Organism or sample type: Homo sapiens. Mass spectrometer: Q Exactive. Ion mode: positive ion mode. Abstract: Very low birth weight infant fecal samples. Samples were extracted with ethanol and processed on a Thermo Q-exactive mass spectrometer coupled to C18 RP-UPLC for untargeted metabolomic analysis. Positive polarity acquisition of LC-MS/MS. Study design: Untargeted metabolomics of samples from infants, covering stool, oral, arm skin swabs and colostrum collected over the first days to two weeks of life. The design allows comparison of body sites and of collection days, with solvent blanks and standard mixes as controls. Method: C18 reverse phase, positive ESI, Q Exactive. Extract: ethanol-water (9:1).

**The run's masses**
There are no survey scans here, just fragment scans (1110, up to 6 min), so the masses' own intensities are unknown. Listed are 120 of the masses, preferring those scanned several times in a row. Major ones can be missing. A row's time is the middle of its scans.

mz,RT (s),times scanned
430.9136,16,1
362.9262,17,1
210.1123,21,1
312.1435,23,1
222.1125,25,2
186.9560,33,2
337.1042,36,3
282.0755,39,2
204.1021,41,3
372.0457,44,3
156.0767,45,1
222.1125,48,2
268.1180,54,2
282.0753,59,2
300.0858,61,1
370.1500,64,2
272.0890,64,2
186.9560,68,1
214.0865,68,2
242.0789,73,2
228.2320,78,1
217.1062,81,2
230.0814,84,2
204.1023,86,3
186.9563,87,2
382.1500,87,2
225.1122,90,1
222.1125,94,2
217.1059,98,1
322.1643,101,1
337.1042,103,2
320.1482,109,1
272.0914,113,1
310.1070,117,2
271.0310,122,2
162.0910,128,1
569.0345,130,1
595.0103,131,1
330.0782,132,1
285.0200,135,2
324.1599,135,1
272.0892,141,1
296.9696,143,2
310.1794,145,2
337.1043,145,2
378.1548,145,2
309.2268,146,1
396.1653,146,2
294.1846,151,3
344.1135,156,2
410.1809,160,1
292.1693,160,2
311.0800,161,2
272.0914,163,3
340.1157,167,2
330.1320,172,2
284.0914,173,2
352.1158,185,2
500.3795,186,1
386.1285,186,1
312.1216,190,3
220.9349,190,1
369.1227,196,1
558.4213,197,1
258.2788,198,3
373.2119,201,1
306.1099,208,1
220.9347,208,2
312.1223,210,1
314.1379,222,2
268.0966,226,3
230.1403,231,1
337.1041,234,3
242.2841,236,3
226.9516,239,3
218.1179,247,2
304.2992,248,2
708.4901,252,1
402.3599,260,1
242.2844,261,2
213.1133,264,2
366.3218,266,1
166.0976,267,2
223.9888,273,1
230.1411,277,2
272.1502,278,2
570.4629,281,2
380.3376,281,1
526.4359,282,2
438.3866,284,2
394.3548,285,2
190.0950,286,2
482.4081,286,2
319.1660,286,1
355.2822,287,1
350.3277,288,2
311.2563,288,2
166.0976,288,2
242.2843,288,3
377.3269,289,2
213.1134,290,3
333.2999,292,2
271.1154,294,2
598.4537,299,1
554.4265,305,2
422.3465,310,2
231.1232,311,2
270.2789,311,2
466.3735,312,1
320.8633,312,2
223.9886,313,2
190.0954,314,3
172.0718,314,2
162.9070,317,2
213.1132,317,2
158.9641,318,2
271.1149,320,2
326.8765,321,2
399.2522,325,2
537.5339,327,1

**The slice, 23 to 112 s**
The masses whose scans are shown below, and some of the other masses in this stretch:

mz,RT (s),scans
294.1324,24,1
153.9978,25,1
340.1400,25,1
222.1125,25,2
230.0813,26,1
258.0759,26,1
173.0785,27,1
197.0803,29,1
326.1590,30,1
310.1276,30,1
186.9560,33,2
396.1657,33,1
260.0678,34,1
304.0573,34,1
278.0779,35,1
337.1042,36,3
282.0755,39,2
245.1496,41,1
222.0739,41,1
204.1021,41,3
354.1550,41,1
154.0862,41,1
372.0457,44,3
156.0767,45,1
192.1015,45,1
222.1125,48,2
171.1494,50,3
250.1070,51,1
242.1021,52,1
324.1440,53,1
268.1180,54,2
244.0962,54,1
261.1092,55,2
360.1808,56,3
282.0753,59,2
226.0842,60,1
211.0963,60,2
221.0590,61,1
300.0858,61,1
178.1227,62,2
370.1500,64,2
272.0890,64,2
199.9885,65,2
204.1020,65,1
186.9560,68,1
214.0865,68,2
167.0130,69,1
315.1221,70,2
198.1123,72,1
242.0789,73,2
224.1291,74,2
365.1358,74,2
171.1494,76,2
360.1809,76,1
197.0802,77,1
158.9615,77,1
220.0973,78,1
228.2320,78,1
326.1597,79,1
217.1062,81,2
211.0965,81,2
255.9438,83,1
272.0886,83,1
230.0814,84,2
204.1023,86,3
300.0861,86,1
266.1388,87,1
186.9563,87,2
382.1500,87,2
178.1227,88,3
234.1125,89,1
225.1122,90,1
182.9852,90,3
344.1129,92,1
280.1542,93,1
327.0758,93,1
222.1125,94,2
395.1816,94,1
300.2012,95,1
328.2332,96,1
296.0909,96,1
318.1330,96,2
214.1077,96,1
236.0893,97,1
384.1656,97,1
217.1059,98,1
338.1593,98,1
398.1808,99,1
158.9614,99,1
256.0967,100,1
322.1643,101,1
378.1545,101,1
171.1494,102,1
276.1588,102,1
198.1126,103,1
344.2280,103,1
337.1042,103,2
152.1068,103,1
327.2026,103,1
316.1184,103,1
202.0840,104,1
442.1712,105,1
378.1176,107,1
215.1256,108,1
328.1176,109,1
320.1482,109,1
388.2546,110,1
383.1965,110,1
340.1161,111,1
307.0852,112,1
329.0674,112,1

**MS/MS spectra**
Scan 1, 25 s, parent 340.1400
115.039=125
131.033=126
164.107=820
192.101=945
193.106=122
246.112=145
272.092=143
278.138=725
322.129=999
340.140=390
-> Losses from the precursor: H2O to 322.129, C6H8O6 to 164.107. Best ion formula, uncertain: C16H22NO7+.

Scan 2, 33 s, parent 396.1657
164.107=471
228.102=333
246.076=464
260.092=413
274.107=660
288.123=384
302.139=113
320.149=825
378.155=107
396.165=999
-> Losses from the precursor: H2O to 378.155. Best ion formula, uncertain: C19H26NO8+.

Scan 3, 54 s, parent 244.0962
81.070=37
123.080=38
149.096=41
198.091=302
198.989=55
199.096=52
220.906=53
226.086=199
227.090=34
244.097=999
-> Likely formula C14H13NO3 ([M+H]+, ion C14H14NO3+).

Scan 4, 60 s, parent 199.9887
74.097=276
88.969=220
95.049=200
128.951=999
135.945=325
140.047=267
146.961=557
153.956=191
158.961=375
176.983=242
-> Likely inorganic or metal-containing ion.

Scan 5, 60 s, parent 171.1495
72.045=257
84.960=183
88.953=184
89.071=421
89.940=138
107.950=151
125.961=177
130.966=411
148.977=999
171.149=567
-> Best ion formula, uncertain: C9H19N2O+. Much of the strong signal is not assigned to this ion.

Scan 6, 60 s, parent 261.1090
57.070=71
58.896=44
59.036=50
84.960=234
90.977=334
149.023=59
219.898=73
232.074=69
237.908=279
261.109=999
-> Composition C13H18NaO4+; not identified further. This ion alone may not settle the call.

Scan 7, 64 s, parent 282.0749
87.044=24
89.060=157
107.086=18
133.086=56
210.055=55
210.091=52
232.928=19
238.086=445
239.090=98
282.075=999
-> Losses from the precursor: CO2 to 238.086. Best ion formula, uncertain: C16H12NO4+.

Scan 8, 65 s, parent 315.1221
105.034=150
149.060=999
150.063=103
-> [M+H]+ of C18H18O5, probably Diethylene glycol dibenzoate, O=C(OCCOCCOC(=O)c1ccccc1)c1ccccc1.
Structure candidates for C18H18O5 [M+H]+, most likely first: 0.84 Diethylene glycol dibenzoate, O=C(OCCOCCOC(=O)c1ccccc1)c1ccccc1 | 0.16 none of these

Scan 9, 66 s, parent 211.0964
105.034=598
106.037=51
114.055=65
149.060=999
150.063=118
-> [M+H]+ of C11H14O4; best candidate, uncertain: 2-(2-Hydroxyethoxy)ethyl benzoate, O=C(OCCOCCO)c1ccccc1. Likely class: Benzene and substituted derivatives.
Structure candidates for C11H14O4 [M+H]+, most likely first: 0.62 2-(2-Hydroxyethoxy)ethyl benzoate, O=C(OCCOCCO)c1ccccc1 | 0.38 none of these

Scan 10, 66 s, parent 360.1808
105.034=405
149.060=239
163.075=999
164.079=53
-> [M+NH4]+ of C20H22O5; best candidate, uncertain: Di(propylene glycol) dibenzoate, CC(COCC(C)OC(=O)c1ccccc1)OC(=O)c1ccccc1. Likely class: Benzene and substituted derivatives.
Structure candidates for C20H22O5 [M+NH4]+, most likely first: 0.62 Di(propylene glycol) dibenzoate, CC(COCC(C)OC(=O)c1ccccc1)OC(=O)c1ccccc1 | 0.14 2-(2-benzoyloxypropoxy)propyl benzoate, CC(COC(=O)c1ccccc1)OCC(C)OC(=O)c1ccccc1 | 0.06 2-(1-benzoyloxypropan-2-yloxy)propyl benzoate, CC(COC(=O)c1ccccc1)OC(C)COC(=O)c1ccccc1 | 0.04 3-(3-benzoyloxypropoxy)propyl benzoate, O=C(OCCCOCCCOC(=O)c1ccccc1)c1ccccc1 | 0.14 none of these

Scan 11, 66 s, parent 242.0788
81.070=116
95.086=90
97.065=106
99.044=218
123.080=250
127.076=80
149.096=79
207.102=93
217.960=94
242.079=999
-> Best ion formula, uncertain: C12H13NNaO3+.

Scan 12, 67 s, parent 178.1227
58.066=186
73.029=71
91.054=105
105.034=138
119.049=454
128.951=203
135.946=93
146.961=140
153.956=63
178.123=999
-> Losses from the precursor: C3H9N to 119.049. [M]+ of C11H16NO, probably trimethyl(phenacyl)azanium, C[N+](C)(C)CC(=O)c1ccccc1.
Structure candidates for C11H16NO [M]+, most likely first: 0.76 trimethyl(phenacyl)azanium, C[N+](C)(C)CC(=O)c1ccccc1 | 0.24 none of these

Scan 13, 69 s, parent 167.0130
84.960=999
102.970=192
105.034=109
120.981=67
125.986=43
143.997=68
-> Likely inorganic or metal-containing ion.

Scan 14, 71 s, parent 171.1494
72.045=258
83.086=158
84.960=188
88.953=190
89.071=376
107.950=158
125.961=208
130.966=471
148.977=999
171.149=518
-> Best ion formula, uncertain: C9H19N2O+. Much of the strong signal is not assigned to this ion.

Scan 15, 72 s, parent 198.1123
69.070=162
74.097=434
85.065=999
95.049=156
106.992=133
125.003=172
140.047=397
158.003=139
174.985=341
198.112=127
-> Composition C10H16NO3+; not identified further.

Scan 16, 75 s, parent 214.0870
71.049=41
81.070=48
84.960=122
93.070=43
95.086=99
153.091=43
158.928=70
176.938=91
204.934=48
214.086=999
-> Low-mass fragments fit 93.070 C7H9+, 81.070 C6H9+. Formula: undetermined. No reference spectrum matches.

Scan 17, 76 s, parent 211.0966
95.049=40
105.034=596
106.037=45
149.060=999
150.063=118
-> [M+H]+ of C11H14O4; best candidate, uncertain: 2-(2-Hydroxyethoxy)ethyl benzoate, O=C(OCCOCCO)c1ccccc1. Likely class: Benzene and substituted derivatives.
Structure candidates for C11H14O4 [M+H]+, most likely first: 0.62 2-(2-Hydroxyethoxy)ethyl benzoate, O=C(OCCOCCO)c1ccccc1 | 0.38 none of these

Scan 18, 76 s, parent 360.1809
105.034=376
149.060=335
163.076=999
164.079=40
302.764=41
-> [M+NH4]+ of C20H22O5; best candidate, uncertain: Di(propylene glycol) dibenzoate, CC(COCC(C)OC(=O)c1ccccc1)OC(=O)c1ccccc1. Likely class: Benzene and substituted derivatives.
Structure candidates for C20H22O5 [M+NH4]+, most likely first: 0.61 Di(propylene glycol) dibenzoate, CC(COCC(C)OC(=O)c1ccccc1)OC(=O)c1ccccc1 | 0.14 2-(2-benzoyloxypropoxy)propyl benzoate, CC(COC(=O)c1ccccc1)OCC(C)OC(=O)c1ccccc1 | 0.06 2-(1-benzoyloxypropan-2-yloxy)propyl benzoate, CC(COC(=O)c1ccccc1)OC(C)COC(=O)c1ccccc1 | 0.04 3-(3-benzoyloxypropoxy)propyl benzoate, O=C(OCCCOCCCOC(=O)c1ccccc1)c1ccccc1 | 0.15 none of these

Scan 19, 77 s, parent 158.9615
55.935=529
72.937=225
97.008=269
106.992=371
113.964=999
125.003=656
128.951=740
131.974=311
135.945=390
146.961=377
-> Likely salt cluster ion.

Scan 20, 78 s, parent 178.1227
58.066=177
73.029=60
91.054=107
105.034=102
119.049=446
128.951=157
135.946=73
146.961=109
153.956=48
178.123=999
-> Losses from the precursor: C3H9N to 119.049. [M]+ of C11H16NO, probably trimethyl(phenacyl)azanium, C[N+](C)(C)CC(=O)c1ccccc1.
Structure candidates for C11H16NO [M]+, most likely first: 0.76 trimethyl(phenacyl)azanium, C[N+](C)(C)CC(=O)c1ccccc1 | 0.24 none of these

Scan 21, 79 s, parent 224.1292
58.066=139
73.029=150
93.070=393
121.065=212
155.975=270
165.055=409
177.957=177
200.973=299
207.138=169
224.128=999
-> Losses from the precursor: C3H9N to 165.055. Best ion formula, uncertain: C12H18NO3+.

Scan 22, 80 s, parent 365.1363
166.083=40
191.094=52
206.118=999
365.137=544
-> Composition C20H22NaO5+; not identified further. This ion alone may not settle the call. Much of the strong signal is not assigned to this ion.

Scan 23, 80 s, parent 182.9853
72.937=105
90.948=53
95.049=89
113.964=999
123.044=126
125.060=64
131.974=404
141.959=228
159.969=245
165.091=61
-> Likely inorganic or metal-containing ion.

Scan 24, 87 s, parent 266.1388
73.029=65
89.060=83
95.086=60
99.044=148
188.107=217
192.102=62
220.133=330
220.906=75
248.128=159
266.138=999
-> Composition C14H20NO4+; not identified further.

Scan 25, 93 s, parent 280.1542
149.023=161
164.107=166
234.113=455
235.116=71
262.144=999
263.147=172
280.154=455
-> Composition C15H22NO4+; not identified further.

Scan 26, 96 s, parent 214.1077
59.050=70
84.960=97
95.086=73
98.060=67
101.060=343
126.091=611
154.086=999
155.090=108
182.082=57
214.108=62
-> Likely formula C10H15NO4 ([M+H]+, ion C10H16NO4+).

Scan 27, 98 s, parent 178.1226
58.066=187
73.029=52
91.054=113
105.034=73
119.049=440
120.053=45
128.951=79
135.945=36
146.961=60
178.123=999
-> Losses from the precursor: C3H9N to 119.049. [M]+ of C11H16NO, probably trimethyl(phenacyl)azanium, C[N+](C)(C)CC(=O)c1ccccc1.
Structure candidates for C11H16NO [M]+, most likely first: 0.77 trimethyl(phenacyl)azanium, C[N+](C)(C)CC(=O)c1ccccc1 | 0.23 none of these

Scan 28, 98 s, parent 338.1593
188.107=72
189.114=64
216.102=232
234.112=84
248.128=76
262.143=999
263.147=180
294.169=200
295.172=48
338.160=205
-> Losses from the precursor: CO2 to 294.169. Best ion formula, uncertain: C17H24NO6+.

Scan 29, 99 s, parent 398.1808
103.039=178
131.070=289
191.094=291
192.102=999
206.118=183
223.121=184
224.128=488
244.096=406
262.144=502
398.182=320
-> Low-mass fragments fit 103.039 C4H7O3+. Formula: undetermined. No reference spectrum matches.

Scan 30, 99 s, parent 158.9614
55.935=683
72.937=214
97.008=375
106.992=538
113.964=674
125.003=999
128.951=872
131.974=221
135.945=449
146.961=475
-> Likely salt cluster ion.

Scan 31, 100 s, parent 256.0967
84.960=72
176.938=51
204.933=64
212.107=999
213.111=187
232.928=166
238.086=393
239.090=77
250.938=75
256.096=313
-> Likely formula C15H13NO3 ([M+H]+, ion C15H14NO3+).

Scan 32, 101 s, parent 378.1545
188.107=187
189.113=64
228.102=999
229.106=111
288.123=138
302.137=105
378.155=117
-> Candidate ion formulas, none certain: C19H24NO7+ 0.74. The first would be C19H20O7 as [M+NH4]+. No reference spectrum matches.

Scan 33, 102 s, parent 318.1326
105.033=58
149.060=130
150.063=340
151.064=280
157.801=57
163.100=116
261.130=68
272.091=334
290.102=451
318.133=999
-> Losses from the precursor: C2H4 to 290.102, C2H6O to 272.091. Best ion formula, uncertain: C17H20NO5+. A better scan would help confirm this.

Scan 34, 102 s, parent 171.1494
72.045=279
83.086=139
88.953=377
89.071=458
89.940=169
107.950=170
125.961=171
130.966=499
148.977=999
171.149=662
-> Likely formula C9H18N2O ([M+H]+, ion C9H19N2O+). Much of the strong signal is not assigned to this ion.

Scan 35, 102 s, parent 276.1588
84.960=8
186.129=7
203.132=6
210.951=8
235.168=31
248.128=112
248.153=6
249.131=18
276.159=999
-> Losses from the precursor: C2H4 to 248.128. Best ion formula, uncertain: C16H22NO3+.

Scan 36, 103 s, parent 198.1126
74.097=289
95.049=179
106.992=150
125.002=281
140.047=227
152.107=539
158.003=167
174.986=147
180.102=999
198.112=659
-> Losses from the precursor: H2O to 180.102, CH2O2 to 152.107. Likely formula C10H15NO3 ([M+H]+, ion C10H16NO3+).

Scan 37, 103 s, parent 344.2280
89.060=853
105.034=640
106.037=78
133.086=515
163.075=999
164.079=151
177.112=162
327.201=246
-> Losses from the precursor: NH3 to 327.201. [M+NH4]+ of C14H30O8; best candidate, uncertain: heptaethylene glycol, OCCOCCOCCOCCOCCOCCOCCO. Likely class: Organooxygen compounds.
Structure candidates for C14H30O8 [M+NH4]+, most likely first: 0.59 heptaethylene glycol, OCCOCCOCCOCCOCCOCCOCCO | 0.41 none of these

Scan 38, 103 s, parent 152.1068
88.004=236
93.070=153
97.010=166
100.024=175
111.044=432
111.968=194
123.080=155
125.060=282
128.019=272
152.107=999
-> Best ion formula, uncertain: C9H14NO+.

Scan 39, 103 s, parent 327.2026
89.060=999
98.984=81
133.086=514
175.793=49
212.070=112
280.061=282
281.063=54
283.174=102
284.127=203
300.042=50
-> Elutes with scan 37, and together they fit one molecule, C14H30O8, as [M+NH4]+ there and [M+H]+ here. [M+H]+ of C14H30O8, probably heptaethylene glycol, OCCOCCOCCOCCOCCOCCOCCO. Likely class: Organooxygen compounds.
Structure candidates for C14H30O8 [M+H]+, most likely first: 0.89 heptaethylene glycol, OCCOCCOCCOCCOCCOCCOCCO | 0.11 none of these

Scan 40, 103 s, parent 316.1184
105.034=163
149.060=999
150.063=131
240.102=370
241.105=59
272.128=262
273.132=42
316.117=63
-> Losses from the precursor: CO2 to 272.128. Likely formula C17H17NO5 ([M+H]+, ion C17H18NO5+).

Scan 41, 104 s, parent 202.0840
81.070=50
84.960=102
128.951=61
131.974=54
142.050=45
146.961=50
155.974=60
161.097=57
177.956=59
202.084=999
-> Composition C10H13NNaO2+; not identified further. This ion alone may not settle the call.

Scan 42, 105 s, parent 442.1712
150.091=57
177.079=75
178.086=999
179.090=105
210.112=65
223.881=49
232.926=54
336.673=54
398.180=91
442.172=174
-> Best ion formula, uncertain: C20H28NO10+.

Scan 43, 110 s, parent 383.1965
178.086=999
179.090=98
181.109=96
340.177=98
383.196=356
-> Composition C22H27N2O4+; not identified further. This ion alone may not settle the call.

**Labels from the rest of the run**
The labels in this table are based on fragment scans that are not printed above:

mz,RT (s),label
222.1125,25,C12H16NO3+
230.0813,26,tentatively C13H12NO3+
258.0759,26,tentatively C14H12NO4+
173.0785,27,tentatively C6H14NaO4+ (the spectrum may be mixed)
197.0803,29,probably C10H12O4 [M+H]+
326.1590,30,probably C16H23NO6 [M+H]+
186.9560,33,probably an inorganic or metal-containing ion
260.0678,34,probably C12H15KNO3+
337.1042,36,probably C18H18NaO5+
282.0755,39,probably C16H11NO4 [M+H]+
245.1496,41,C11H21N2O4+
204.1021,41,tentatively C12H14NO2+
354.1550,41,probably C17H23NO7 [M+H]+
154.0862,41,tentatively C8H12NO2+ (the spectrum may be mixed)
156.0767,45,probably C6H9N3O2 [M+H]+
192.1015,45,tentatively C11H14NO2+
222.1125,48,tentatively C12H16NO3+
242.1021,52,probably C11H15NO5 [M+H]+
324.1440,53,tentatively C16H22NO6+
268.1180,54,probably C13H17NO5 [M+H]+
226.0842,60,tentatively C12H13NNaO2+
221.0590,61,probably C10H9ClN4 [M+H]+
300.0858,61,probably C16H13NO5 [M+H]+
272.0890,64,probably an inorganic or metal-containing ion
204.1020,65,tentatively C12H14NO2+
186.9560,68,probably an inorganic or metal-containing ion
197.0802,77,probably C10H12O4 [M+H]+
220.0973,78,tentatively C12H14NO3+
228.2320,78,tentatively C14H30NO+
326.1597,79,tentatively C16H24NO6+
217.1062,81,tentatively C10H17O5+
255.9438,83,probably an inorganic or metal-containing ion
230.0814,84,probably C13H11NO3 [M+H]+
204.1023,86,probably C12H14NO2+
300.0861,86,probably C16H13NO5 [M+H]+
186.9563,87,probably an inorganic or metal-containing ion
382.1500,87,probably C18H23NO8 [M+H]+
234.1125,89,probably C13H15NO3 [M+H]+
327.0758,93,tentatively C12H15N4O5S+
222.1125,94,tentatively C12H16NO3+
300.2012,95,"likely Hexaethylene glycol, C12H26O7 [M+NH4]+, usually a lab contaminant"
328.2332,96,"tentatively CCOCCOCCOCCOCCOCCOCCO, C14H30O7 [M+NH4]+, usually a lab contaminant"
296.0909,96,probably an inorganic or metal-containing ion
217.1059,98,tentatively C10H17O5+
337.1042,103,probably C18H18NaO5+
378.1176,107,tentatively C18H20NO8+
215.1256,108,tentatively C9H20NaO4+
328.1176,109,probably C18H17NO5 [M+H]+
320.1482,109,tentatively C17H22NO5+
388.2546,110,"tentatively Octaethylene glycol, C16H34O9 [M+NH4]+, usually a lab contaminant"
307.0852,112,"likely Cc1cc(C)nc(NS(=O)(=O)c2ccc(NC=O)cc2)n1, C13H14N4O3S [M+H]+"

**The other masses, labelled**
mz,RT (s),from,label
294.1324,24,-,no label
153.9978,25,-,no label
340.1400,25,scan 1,tentatively C16H22NO7+
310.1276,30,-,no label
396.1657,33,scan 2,tentatively C19H26NO8+
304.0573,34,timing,probably [M+Na]+ of the molecule that gives 282.0755 (C16H11NO4)
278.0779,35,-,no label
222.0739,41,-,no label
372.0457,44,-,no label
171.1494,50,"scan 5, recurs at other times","tentatively C9H19N2O+ (the spectrum may be mixed) (perhaps background, or a peak's tail)"
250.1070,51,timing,probably [M+H-H2O]+ of the molecule that gives 268.1180 (C13H17NO5)
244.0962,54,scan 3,probably C14H13NO3 [M+H]+
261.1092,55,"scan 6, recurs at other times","probably C13H18NaO4+ (perhaps background, or a peak's tail)"
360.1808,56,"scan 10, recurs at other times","tentatively Di(propylene glycol) dibenzoate, C20H22O5 [M+NH4]+, usually a lab contaminant (perhaps background, or a peak's tail)"
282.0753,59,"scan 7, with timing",probably [M+H-H2O]+ of the molecule that gives 300.0858 (C16H13NO5)
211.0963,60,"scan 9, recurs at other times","tentatively 2-(2-Hydroxyethoxy)ethyl benzoate, C11H14O4 [M+H]+, usually a lab contaminant (perhaps background, or a peak's tail)"
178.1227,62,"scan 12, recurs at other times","likely trimethyl(phenacyl)azanium, C11H16NO [M]+ (perhaps background, or a peak's tail)"
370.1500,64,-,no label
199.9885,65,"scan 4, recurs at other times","probably an inorganic or metal-containing ion (perhaps background, or a peak's tail)"
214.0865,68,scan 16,no label
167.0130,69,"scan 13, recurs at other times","probably an inorganic or metal-containing ion (perhaps background, or a peak's tail)"
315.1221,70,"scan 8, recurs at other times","likely Diethylene glycol dibenzoate, C18H18O5 [M+H]+, usually a lab contaminant (perhaps background, or a peak's tail)"
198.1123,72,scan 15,C10H16NO3+
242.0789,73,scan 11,tentatively C12H13NNaO3+
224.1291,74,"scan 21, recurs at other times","tentatively C12H18NO3+ (perhaps background, or a peak's tail)"
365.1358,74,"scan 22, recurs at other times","probably C20H22NaO5+ (the spectrum may be mixed) (perhaps background, or a peak's tail)"
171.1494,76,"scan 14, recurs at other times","tentatively C9H19N2O+ (the spectrum may be mixed) (perhaps background, or a peak's tail)"
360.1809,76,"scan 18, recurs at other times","tentatively Di(propylene glycol) dibenzoate, C20H22O5 [M+NH4]+, usually a lab contaminant (perhaps background, or a peak's tail)"
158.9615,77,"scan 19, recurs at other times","probably a salt cluster ion (perhaps background, or a peak's tail)"
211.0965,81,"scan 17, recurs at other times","tentatively 2-(2-Hydroxyethoxy)ethyl benzoate, C11H14O4 [M+H]+, usually a lab contaminant (perhaps background, or a peak's tail)"
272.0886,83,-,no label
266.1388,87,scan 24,C14H20NO4+
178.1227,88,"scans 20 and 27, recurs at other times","likely trimethyl(phenacyl)azanium, C11H16NO [M]+ (perhaps background, or a peak's tail)"
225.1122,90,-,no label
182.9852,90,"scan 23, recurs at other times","probably an inorganic or metal-containing ion (perhaps background, or a peak's tail)"
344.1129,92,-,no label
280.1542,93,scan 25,C15H22NO4+
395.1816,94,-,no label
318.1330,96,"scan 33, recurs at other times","tentatively C17H20NO5+ (perhaps background, or a peak's tail)"
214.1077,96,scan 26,probably C10H15NO4 [M+H]+
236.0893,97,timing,probably [M+Na]+ of the molecule that gives 214.1077 (C10H15NO4)
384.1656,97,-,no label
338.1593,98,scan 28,tentatively C17H24NO6+
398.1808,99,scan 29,no label
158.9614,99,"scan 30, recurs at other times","probably a salt cluster ion (perhaps background, or a peak's tail)"
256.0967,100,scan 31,probably C15H13NO3 [M+H]+
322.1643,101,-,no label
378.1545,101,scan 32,no label
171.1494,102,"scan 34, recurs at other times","probably C9H18N2O [M+H]+ (the spectrum may be mixed) (perhaps background, or a peak's tail)"
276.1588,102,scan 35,tentatively C16H22NO3+
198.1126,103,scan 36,probably C10H15NO3 [M+H]+
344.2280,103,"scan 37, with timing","probably [M+NH4]+ of the molecule that gives 327.2026 (likely heptaethylene glycol), usually a lab contaminant"
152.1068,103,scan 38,tentatively C9H14NO+
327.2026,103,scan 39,"likely heptaethylene glycol, C14H30O8 [M+H]+, usually a lab contaminant"
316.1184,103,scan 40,probably C17H17NO5 [M+H]+
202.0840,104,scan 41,probably C10H13NNaO2+
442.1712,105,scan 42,tentatively C20H28NO10+
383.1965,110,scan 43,probably C22H27N2O4+
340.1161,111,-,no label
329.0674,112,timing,probably [M+Na]+ of the molecule that gives 307.0852 (likely Cc1cc(C)nc(NS(=O)(=O)c2ccc(NC=O)cc2)n1)

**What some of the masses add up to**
- At 39 s, 2 masses probably come from one molecule, C16H11NO4: 282.0755 [M+H]+ and 304.0573 [M+Na]+.
- At 54 s, 2 masses probably come from one molecule, C13H17NO5: 268.1180 [M+H]+ and 250.1070 [M+H-H2O]+.
- At 61 s, 2 masses probably come from one molecule, C16H13NO5: 300.0858 [M+H]+ and 282.0753 [M+H-H2O]+.
- At 96 s, 2 masses probably come from one molecule, C10H15NO4: 214.1077 [M+H]+ and 236.0893 [M+Na]+.
- At 103 s, 2 masses probably come from one molecule, likely heptaethylene glycol (C14H30O8), usually a lab contaminant: 327.2026 [M+H]+ and 344.2280 [M+NH4]+.
- At 112 s, 2 masses probably come from one molecule, likely Cc1cc(C)nc(NS(=O)(=O)c2ccc(NC=O)cc2)n1 (C13H14N4O3S): 307.0852 [M+H]+ and 329.0674 [M+Na]+.